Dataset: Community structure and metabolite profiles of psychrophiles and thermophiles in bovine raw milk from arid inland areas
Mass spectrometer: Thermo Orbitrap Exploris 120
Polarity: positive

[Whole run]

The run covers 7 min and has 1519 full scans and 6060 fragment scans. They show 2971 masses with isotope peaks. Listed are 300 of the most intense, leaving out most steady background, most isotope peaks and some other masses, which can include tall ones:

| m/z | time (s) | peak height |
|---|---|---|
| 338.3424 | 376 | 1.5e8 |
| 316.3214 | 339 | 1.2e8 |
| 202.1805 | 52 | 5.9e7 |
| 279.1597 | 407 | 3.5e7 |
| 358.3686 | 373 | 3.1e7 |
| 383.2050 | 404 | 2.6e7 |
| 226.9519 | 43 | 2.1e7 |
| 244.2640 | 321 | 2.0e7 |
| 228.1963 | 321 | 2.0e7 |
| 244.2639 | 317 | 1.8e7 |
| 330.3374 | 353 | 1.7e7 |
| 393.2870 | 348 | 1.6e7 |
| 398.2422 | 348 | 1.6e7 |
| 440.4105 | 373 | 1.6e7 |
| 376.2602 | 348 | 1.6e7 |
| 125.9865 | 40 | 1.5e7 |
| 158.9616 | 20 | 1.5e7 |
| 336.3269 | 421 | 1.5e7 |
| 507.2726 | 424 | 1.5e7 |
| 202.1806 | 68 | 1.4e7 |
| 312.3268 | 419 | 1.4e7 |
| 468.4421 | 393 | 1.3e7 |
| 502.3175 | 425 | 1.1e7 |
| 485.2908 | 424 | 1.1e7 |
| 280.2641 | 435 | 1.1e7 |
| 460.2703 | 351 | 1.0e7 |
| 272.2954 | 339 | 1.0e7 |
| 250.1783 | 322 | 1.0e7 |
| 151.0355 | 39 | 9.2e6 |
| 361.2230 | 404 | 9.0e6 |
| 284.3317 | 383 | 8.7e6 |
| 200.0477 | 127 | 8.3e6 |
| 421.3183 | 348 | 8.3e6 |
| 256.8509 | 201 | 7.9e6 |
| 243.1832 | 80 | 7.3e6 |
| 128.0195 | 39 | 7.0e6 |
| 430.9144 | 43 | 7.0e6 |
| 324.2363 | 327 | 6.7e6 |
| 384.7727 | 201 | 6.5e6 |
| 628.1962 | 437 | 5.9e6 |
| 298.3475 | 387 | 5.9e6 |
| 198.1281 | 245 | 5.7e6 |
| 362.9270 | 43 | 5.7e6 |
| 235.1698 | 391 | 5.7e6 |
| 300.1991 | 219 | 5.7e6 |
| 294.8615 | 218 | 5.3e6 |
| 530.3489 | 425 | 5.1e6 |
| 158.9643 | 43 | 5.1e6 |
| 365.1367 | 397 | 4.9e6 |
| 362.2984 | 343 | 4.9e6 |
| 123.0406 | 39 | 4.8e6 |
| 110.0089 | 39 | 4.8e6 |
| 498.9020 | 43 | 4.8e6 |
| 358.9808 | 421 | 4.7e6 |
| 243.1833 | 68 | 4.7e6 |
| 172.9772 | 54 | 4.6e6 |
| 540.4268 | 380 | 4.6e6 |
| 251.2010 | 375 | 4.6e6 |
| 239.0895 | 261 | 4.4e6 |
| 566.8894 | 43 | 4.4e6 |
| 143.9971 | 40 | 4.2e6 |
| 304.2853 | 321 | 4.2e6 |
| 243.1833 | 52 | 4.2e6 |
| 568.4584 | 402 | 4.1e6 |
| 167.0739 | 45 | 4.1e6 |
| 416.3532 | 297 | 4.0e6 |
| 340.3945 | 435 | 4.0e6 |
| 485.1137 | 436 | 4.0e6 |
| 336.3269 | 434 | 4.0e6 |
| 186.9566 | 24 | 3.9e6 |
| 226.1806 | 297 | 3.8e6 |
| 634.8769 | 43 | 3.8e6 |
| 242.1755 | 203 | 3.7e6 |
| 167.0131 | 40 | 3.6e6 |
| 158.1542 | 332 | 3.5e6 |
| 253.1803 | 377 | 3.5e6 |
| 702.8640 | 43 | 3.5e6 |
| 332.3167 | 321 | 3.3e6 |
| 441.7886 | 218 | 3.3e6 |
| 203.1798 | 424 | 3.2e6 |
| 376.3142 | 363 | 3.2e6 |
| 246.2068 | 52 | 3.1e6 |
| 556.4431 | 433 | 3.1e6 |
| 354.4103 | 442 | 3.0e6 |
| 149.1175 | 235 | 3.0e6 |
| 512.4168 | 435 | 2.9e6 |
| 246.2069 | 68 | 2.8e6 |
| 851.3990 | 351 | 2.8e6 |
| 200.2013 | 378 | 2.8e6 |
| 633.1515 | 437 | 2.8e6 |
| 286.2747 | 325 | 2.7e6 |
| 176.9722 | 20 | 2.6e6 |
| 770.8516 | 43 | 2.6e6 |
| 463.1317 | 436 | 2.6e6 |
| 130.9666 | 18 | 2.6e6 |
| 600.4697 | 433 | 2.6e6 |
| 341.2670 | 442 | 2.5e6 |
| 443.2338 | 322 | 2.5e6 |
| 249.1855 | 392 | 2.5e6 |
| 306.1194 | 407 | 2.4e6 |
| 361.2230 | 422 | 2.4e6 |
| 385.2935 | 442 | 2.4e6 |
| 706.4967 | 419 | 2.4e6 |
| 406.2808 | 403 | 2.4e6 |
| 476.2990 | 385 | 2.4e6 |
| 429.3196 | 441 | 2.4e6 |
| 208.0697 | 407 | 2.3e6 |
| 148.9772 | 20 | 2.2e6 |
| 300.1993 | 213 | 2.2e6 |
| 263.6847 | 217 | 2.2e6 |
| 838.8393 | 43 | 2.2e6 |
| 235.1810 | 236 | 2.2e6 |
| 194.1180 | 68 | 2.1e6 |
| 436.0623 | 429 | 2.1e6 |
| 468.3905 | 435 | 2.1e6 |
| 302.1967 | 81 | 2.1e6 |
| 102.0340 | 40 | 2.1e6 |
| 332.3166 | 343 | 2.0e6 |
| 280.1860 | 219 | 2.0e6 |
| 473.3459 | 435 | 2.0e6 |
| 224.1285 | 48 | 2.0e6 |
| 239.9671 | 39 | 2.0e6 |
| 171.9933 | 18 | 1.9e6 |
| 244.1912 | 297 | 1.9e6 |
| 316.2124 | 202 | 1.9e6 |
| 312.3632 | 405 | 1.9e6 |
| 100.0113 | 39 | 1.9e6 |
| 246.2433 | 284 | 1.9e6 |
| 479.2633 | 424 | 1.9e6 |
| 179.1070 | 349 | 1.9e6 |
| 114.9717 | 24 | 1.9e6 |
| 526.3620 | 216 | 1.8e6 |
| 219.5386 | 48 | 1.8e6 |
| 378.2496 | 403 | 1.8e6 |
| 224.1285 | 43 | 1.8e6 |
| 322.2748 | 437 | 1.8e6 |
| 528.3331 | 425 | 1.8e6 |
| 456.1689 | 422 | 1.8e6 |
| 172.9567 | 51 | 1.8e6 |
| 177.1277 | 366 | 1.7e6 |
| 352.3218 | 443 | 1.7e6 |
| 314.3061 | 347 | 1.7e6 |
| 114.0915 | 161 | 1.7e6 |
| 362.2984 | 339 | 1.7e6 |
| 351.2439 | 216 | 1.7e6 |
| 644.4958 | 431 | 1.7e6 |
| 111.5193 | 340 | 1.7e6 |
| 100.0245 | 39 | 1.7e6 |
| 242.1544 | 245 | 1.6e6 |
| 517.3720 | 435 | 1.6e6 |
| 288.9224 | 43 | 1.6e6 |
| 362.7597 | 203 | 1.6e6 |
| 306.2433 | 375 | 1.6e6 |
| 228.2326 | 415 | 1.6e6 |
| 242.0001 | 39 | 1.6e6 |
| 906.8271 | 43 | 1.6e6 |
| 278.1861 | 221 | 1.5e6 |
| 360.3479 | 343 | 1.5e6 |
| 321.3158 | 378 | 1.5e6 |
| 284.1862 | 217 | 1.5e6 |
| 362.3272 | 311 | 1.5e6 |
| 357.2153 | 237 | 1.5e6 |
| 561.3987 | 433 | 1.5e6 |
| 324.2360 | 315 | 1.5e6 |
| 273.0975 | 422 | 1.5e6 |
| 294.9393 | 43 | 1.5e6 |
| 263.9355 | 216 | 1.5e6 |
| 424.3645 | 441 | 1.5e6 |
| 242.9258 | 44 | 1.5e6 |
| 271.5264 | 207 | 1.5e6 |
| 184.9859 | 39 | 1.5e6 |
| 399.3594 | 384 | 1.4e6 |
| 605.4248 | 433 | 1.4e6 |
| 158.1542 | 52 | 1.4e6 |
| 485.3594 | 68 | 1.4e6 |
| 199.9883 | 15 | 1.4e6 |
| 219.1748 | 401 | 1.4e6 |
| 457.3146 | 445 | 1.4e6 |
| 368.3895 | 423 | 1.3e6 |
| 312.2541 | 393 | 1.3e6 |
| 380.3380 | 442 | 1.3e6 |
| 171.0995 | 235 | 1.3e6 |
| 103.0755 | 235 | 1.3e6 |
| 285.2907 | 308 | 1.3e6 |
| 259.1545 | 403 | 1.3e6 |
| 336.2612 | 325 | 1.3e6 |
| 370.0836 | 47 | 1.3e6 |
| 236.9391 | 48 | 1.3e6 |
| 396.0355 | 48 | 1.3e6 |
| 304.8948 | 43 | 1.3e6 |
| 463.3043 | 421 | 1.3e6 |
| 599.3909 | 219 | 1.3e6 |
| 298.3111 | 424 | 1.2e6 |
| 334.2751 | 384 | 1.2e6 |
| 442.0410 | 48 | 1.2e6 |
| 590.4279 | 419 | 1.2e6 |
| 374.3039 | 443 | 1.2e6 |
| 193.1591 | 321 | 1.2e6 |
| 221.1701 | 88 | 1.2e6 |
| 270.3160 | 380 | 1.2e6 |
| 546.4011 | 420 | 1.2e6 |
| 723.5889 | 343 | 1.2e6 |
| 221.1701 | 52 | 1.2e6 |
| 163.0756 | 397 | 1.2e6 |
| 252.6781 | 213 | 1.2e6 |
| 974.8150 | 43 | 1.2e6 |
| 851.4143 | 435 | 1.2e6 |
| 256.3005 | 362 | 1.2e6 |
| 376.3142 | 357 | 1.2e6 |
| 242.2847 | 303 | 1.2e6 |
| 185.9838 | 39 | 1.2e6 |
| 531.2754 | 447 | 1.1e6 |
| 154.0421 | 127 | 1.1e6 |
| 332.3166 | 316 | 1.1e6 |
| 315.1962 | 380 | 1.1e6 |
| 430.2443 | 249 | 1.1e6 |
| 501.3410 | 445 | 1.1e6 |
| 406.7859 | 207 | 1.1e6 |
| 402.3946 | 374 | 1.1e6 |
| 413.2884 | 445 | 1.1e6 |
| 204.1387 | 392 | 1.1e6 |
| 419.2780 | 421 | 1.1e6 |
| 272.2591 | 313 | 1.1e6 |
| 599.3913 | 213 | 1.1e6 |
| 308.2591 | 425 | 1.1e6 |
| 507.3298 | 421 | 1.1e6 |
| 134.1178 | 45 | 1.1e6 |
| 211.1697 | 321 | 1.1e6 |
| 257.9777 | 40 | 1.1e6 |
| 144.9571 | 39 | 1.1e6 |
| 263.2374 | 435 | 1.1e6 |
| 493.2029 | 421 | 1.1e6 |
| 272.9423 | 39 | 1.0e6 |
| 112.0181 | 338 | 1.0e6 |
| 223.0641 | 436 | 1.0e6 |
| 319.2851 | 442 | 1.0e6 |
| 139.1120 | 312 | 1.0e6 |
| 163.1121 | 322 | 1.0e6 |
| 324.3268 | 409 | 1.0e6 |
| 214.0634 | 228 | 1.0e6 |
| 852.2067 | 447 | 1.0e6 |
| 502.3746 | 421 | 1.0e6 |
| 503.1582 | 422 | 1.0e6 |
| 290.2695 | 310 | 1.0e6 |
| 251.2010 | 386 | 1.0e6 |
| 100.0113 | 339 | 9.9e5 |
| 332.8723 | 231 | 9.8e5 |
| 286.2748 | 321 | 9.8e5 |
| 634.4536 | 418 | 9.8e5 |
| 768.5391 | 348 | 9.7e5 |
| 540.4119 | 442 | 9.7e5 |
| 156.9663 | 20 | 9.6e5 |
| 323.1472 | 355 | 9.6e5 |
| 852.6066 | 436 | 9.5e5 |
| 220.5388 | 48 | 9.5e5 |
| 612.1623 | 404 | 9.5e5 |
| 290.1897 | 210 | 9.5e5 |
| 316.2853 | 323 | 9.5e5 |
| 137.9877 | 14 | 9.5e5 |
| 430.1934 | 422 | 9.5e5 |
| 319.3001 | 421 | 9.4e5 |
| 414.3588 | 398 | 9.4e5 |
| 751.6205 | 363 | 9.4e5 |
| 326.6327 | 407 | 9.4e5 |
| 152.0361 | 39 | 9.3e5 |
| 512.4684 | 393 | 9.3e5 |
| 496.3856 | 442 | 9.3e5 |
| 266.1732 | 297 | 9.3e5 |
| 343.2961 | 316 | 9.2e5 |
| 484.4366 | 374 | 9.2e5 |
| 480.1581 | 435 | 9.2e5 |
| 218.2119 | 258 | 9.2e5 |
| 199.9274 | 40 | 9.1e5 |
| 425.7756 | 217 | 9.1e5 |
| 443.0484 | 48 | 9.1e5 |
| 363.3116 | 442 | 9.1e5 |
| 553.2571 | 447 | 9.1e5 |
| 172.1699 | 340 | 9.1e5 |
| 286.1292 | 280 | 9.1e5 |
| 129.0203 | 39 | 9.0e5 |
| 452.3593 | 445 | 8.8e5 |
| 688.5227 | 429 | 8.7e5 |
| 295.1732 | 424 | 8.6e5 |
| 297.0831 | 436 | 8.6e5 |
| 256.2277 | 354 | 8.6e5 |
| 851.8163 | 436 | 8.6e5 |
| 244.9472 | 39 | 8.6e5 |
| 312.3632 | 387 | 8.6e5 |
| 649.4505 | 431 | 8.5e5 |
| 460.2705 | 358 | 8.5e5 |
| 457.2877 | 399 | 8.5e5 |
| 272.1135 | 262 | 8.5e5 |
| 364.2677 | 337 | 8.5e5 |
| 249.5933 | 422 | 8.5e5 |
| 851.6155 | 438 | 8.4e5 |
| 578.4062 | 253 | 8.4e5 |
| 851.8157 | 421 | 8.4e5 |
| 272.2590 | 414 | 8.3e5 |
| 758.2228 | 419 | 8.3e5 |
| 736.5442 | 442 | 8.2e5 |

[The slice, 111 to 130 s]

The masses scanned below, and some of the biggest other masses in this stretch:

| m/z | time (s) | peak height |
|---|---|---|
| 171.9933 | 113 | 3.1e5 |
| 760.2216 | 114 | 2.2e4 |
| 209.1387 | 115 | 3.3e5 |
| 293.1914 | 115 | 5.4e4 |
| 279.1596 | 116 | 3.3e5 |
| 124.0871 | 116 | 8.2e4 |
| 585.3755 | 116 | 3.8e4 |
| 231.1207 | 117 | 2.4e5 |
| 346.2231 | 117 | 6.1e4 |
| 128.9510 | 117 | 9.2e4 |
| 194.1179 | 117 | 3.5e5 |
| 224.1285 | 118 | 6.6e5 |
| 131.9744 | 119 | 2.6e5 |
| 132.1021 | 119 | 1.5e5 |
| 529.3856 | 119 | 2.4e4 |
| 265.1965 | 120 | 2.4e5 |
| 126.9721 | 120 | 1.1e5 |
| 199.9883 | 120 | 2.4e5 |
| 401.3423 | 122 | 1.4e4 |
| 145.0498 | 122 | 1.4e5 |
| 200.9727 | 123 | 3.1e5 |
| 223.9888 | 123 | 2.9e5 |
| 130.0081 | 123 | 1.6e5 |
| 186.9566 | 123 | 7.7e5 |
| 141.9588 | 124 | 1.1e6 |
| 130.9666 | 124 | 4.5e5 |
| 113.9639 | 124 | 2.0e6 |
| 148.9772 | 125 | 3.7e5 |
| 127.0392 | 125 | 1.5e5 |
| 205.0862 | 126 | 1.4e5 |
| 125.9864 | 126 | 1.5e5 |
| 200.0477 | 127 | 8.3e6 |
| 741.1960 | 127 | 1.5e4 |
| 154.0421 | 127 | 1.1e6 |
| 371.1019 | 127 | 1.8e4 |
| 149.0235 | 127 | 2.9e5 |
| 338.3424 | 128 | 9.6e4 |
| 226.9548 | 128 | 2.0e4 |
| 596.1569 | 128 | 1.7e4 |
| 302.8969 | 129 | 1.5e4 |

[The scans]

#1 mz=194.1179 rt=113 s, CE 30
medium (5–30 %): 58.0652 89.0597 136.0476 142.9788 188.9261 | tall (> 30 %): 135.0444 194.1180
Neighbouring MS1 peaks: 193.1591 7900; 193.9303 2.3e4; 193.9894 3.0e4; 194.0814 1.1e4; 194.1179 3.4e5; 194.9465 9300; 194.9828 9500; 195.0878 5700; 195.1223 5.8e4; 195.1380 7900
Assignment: Tentative composition C11H16NO2+. (p = 0.66).
Candidates for C11H16NO2 [M]+, with the chance of each: (3-carboxyphenyl)methyl-trimethylazanium, C[N+](C)(C)Cc1cccc(C(=O)O)c1 (47%); (4-carboxyphenyl)methyl-trimethylazanium, C[N+](C)(C)Cc1ccc(C(=O)O)cc1 (5%); other (48%)
Assigned peaks: 58.0652: C3H8N+; 135.0444: C8H7O2+ (loss of C3H9N); 194.1180: precursor

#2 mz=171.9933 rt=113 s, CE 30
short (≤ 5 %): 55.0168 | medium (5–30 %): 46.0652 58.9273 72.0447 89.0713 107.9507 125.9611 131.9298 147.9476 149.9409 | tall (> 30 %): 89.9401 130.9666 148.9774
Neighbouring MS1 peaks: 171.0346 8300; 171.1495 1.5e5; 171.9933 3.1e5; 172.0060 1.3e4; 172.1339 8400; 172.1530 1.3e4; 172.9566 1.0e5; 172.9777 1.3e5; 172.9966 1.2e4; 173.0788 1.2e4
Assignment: Likely inorganic or metal-containing ion. (p = 0.80)

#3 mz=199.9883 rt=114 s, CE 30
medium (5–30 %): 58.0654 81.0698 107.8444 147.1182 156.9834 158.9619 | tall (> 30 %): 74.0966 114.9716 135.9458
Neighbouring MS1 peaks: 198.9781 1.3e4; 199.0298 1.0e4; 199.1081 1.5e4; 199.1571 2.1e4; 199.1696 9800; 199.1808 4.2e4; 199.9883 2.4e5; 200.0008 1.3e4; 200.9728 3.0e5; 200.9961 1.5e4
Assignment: Likely inorganic or metal-containing ion. (p = 0.80)

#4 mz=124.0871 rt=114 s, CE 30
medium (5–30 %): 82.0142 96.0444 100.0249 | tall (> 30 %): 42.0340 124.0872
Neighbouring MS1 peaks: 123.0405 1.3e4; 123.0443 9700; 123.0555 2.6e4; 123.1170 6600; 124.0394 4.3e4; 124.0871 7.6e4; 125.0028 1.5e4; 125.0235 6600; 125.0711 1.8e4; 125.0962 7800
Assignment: Ion formula C6H10N3+; adduct and structure open.

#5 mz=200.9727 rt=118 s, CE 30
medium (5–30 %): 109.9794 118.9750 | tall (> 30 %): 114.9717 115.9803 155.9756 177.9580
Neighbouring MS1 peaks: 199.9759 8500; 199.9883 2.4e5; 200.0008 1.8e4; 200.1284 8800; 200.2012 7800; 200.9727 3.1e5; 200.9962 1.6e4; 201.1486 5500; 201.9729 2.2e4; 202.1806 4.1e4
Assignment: Likely inorganic or metal-containing ion. (p = 0.65)

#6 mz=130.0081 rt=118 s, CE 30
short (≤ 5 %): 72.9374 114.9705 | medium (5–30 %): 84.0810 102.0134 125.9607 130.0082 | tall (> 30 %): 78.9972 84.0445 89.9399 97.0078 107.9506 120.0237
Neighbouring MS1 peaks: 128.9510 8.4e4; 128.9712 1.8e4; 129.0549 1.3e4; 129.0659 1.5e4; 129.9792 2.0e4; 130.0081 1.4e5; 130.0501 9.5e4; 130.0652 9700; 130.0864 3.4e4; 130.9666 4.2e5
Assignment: Probably not a sample metabolite as such: aluminium adduct ion, AlC3H5NO3+. (p = 0.52) The spectrum may be mixed.

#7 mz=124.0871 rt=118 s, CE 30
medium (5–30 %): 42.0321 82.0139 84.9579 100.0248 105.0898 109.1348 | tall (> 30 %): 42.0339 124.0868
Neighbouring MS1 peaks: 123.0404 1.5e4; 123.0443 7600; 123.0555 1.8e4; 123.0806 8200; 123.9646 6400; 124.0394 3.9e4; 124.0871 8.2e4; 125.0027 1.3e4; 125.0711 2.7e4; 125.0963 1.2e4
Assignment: Ion formula C6H10N3+; adduct and structure open. A better scan would help confirm this.

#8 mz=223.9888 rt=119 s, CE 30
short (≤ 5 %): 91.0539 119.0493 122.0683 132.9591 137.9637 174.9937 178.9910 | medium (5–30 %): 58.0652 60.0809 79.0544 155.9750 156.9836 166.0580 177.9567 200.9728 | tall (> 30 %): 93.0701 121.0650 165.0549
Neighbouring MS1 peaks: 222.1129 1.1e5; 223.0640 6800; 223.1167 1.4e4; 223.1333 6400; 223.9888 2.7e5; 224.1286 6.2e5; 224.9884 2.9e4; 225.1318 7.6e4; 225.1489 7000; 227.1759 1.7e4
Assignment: Unassigned. The spectrum may be mixed.

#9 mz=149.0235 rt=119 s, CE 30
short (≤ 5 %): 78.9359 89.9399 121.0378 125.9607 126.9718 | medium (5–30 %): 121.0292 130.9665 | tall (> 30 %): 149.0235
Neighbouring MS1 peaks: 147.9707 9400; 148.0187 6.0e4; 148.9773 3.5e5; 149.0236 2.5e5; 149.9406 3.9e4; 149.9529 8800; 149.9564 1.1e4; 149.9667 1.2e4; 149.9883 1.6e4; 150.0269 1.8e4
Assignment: Ion formula C8H5O3+; adduct and structure open. Possibly formed in the source. The spectrum may be mixed.

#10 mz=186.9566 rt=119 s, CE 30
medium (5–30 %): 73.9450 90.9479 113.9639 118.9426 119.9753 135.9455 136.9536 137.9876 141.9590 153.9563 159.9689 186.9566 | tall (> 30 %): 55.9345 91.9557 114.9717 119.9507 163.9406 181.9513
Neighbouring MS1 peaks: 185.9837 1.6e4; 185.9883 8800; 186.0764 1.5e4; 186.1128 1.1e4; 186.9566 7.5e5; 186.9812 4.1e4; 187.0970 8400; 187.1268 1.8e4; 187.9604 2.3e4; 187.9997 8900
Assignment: Likely inorganic or metal-containing ion. (p = 0.80)

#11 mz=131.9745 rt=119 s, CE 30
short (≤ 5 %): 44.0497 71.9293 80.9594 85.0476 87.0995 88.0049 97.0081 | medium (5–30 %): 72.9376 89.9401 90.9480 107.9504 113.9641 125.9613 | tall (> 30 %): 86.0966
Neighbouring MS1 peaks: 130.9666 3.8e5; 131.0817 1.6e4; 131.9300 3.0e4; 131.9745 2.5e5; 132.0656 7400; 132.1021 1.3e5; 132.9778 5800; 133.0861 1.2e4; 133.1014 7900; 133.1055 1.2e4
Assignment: Probably not a sample metabolite as such: iron adduct ion, FeC2H6NO2+. A better scan would help confirm this. (p = 0.95)

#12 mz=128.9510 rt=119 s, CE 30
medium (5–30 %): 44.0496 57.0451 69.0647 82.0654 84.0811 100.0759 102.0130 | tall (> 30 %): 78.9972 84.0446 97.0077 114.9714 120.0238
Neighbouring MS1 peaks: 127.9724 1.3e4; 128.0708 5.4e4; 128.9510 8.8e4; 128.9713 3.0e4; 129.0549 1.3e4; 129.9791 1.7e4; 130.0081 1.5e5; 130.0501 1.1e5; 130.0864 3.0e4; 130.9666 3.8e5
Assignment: No confident match or formula.

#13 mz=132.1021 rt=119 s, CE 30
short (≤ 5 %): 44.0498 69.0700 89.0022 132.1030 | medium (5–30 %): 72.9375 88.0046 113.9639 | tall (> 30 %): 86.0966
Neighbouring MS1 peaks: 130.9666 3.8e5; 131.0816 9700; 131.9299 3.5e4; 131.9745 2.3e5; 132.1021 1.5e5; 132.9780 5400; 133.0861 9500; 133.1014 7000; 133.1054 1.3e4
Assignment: Likely formula C6H13NO2 ([M+H]+, ion C6H14NO2+). (p = 0.96). Likely class: Carboxylic acids and derivatives.
Candidates for C6H13NO2 [M+H]+, with the chance of each: Leucine, CC(C)CC(N)C(=O)O (13%); Isoleucine, CCC(C)C(N)C(=O)O (6%); Norleucine, CCCCC(N)C(=O)O (4%); other (77%)
Assigned peaks: 86.0966: C5H12N+ (loss of CH2O2); 132.1030: precursor

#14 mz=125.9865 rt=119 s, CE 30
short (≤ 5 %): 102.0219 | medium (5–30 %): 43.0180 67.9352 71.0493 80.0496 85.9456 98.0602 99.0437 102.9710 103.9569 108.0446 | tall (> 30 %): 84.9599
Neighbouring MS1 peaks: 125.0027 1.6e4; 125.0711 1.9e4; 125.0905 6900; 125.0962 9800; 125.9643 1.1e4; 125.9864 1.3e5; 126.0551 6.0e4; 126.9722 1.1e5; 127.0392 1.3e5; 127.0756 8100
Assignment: Likely inorganic or metal-containing ion. (p = 0.80)

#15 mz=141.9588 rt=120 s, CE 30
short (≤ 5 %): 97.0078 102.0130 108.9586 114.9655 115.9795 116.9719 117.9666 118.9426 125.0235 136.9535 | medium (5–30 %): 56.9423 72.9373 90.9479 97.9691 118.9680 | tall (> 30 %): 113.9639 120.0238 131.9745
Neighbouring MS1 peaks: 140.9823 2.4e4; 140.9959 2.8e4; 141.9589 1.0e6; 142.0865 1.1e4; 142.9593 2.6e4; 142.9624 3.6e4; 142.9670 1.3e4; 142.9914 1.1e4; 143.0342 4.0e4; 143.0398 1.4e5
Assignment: Likely inorganic or metal-containing ion. (p = 0.80)

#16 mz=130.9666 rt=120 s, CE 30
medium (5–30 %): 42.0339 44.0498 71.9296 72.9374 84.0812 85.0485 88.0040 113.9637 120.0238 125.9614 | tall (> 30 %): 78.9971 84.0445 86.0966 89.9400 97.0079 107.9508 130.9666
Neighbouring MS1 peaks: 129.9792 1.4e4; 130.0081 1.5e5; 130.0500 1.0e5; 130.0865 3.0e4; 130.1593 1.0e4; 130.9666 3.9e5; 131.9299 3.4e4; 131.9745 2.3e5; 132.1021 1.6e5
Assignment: Unknown.

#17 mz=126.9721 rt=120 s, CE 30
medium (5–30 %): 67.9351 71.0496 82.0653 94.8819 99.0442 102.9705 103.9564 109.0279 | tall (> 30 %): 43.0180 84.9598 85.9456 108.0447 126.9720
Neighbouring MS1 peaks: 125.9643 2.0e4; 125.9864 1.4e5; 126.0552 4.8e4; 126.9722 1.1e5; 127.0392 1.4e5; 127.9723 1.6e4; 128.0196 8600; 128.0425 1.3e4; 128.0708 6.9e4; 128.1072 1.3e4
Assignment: Likely inorganic or metal-containing ion. (p = 0.80) The spectrum may be mixed.

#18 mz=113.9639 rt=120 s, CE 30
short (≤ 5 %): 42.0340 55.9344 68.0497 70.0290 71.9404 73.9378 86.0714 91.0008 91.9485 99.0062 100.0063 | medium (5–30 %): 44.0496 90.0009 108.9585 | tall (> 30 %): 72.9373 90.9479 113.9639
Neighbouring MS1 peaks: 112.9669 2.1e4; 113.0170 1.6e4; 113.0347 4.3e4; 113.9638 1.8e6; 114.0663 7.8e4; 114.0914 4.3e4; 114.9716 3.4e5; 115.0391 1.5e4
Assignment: Probably not a sample metabolite as such: iron adduct ion, FeC2H4NO+. (p = 0.97)

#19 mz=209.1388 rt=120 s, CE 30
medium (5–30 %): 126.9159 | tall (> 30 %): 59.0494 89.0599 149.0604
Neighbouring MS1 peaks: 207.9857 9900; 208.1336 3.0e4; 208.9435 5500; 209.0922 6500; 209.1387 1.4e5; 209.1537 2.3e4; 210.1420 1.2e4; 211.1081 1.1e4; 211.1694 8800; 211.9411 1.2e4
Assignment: Ion formula C9H21O5+; adduct and structure open. (p = 1.00).
Candidates for C9H20O5 [M+H]+, with the chance of each: COCCOCCOCCOCCO (21%); other (79%)
Assigned peaks: 59.0494: C3H7O+; 89.0599: C4H9O2+

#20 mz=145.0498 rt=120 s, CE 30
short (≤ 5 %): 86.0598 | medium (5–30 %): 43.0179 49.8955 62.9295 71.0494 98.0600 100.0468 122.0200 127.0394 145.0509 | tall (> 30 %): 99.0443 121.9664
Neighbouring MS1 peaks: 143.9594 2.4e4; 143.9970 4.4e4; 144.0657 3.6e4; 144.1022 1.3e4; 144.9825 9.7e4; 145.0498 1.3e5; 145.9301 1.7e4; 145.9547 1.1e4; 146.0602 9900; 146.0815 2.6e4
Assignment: Ion formula C6H9O4+; adduct and structure open. Much of the strong signal is not assigned to this ion.

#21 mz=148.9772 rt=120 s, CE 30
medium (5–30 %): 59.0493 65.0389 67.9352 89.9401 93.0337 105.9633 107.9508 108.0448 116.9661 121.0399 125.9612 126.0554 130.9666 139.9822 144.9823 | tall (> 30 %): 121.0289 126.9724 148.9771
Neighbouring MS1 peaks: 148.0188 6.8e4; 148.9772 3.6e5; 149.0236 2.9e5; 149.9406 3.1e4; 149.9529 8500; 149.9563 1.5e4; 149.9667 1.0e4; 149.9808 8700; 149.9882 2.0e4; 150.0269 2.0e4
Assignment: Probably not a sample metabolite as such: iron adduct ion, FeC3H6N2Na+. A better scan would help confirm this. (p = 0.94)

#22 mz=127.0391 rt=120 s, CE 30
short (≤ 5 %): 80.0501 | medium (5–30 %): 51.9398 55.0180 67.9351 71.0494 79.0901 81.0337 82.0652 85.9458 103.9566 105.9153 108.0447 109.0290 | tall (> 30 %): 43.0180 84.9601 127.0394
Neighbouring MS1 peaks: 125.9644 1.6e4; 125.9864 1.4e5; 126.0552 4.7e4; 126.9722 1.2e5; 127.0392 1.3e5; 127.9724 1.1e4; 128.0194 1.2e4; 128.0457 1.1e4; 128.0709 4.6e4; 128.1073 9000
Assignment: Ion formula C6H7O3+; adduct and structure open. The spectrum may be mixed.

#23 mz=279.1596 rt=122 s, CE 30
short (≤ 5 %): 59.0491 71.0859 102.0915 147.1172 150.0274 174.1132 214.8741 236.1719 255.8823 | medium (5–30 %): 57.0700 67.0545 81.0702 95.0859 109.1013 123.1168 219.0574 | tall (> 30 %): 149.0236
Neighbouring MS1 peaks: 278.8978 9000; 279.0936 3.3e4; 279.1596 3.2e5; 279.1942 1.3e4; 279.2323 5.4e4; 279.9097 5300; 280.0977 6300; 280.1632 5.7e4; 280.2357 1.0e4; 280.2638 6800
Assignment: [M+H]+ of C16H22O4. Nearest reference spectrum Dibutyl phthalate, CCCCOC(=O)c1ccccc1C(=O)OCCCC; the fit is partial, so an isomer is as likely. Ambiguous: Diisobutyl phthalate (CC(C)COC(=O)c1ccccc1C(=O)OCC(C)C) fits too. Belongs to Benzenoids > Benzene and substituted derivatives.
Assigned peaks: 57.0700: C4H9+; 67.0545: C5H7+; 81.0702: C6H9+; 95.0859: C7H11+; 109.1013: C8H13+; 123.1168: C9H15+; 149.0236: C8H5O3+

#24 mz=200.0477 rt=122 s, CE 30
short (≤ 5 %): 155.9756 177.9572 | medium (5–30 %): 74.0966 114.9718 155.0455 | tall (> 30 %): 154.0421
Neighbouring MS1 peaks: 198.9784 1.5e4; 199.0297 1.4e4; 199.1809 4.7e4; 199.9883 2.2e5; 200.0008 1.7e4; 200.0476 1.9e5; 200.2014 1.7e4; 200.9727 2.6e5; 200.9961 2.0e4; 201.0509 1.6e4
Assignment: Likely formula C9H10ClNO2 ([M+H]+, ion C9H11ClNO2+). (p = 1.00). Likely class: Carboxylic acids and derivatives.
Candidates for C9H10ClNO2 [M+H]+, with the chance of each: Fenclonine, NC(Cc1ccc(Cl)cc1)C(=O)O (25%); 3-chloro-phenylalanine, NC(Cc1cccc(Cl)c1)C(=O)O (13%); 2-Chloro-phenylalanine, NC(Cc1ccccc1Cl)C(=O)O (8%); other (54%)
Assigned peaks: 154.0421: C8H9ClN+ (loss of CH2O2)

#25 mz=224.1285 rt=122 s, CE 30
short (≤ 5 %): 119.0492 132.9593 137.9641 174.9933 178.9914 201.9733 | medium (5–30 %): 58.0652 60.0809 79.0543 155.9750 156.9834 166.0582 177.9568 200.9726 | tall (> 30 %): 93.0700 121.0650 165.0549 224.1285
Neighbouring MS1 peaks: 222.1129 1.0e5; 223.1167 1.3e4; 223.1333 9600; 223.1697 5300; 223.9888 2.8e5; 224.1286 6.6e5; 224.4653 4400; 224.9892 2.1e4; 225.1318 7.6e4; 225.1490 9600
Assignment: Ion formula C12H18NO3+; adduct and structure open. (p = 1.00).
Assigned peaks: 58.0652: C3H8N+; 60.0809: C3H10N+; 79.0543: C6H7+; 93.0700: C7H9+; 121.0650: C8H9O+; 165.0549: C9H9O3+ (loss of C3H9N); 224.1285: precursor

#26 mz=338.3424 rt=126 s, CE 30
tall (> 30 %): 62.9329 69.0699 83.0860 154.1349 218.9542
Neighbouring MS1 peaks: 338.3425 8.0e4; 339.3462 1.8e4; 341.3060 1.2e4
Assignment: Ion formula C22H44NO+; adduct and structure open. (p = 0.94).
Assigned peaks: 69.0699: C5H9+; 83.0860: C6H11+

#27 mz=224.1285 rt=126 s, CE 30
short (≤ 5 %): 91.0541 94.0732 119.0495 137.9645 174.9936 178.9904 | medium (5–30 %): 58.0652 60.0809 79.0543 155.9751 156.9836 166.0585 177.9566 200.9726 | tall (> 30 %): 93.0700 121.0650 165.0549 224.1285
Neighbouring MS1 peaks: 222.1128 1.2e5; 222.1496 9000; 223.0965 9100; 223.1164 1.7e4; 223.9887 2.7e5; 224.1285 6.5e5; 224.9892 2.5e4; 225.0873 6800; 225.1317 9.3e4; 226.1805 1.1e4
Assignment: Ion formula C12H18NO3+; adduct and structure open. (p = 1.00).
Assigned peaks: 58.0652: C3H8N+; 60.0809: C3H10N+; 79.0543: C6H7+; 93.0700: C7H9+; 121.0650: C8H9O+; 165.0549: C9H9O3+ (loss of C3H9N); 224.1285: precursor

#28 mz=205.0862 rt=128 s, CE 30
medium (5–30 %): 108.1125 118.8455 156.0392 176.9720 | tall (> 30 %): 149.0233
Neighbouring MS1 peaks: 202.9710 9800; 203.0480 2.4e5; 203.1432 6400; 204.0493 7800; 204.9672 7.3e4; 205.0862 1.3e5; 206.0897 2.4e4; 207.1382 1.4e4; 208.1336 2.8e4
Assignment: Ion formula C12H13O3+; adduct and structure open. (p = 0.95).
Candidates for C12H14O4 [M+H-H2O]+, with the chance of each: Monobutyl phthalate, CCCCOC(=O)c1ccccc1C(=O)O (14%); other (86%)
Assigned peaks: 149.0233: C8H5O3+ (loss of C4H8)

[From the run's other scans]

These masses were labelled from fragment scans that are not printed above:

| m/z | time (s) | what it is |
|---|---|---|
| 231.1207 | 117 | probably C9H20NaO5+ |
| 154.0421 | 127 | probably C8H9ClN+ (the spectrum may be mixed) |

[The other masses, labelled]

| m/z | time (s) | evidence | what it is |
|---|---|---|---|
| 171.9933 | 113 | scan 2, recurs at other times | probably an inorganic or metal-containing ion (perhaps background, or a peak's tail) |
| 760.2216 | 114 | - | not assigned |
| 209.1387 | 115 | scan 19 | C9H21O5+ |
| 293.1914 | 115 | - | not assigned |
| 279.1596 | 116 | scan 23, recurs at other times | tentatively Dibutyl phthalate or an isomer, C16H22O4 [M+H]+, usually a lab contaminant (perhaps background, or a peak's tail) |
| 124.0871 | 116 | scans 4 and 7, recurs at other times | probably C6H10N3+ (perhaps background, or a peak's tail) |
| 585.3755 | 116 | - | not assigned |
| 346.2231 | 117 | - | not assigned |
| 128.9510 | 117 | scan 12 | not assigned |
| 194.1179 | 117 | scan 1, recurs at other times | tentatively C11H16NO2+ (perhaps background, or a peak's tail) |
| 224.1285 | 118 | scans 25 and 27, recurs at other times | C12H18NO3+ (perhaps background, or a peak's tail) |
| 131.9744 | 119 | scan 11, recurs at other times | probably an iron adduct ion (perhaps background, or a peak's tail) |
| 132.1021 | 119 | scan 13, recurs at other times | probably C6H13NO2 [M+H]+ (perhaps background, or a peak's tail) |
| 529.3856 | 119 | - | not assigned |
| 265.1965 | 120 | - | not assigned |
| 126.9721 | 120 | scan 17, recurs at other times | probably an inorganic or metal-containing ion (perhaps background, or a peak's tail) |
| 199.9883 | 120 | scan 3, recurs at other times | probably an inorganic or metal-containing ion (perhaps background, or a peak's tail) |
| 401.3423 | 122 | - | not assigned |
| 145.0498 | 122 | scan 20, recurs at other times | probably C6H9O4+ (the spectrum may be mixed) (perhaps background, or a peak's tail) |
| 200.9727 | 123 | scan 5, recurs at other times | probably an inorganic or metal-containing ion (perhaps background, or a peak's tail) |
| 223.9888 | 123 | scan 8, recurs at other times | not assigned (perhaps background, or a peak's tail) |
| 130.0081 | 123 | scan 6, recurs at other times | probably an aluminium adduct ion (perhaps background, or a peak's tail) |
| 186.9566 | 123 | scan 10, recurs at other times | probably an inorganic or metal-containing ion (perhaps background, or a peak's tail) |
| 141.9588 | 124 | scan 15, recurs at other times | probably an inorganic or metal-containing ion (perhaps background, or a peak's tail) |
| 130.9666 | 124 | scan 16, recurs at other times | not assigned (perhaps background, or a peak's tail) |
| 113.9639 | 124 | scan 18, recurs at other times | probably an iron adduct ion (perhaps background, or a peak's tail) |
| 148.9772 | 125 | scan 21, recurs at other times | probably an iron adduct ion (perhaps background, or a peak's tail) |
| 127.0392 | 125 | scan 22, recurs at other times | probably C6H7O3+ (the spectrum may be mixed) (perhaps background, or a peak's tail) |
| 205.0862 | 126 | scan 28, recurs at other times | C12H13O3+ (perhaps background, or a peak's tail) |
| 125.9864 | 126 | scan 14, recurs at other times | probably an inorganic or metal-containing ion (perhaps background, or a peak's tail) |
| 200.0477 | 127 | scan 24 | probably C9H10ClNO2 [M+H]+ |
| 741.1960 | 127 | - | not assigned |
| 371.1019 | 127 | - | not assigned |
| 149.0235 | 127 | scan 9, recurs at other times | probably C8H5O3+ (the spectrum may be mixed) (perhaps background, or a peak's tail) |
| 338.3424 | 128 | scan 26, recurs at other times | C22H44NO+ (perhaps background, or a peak's tail) |
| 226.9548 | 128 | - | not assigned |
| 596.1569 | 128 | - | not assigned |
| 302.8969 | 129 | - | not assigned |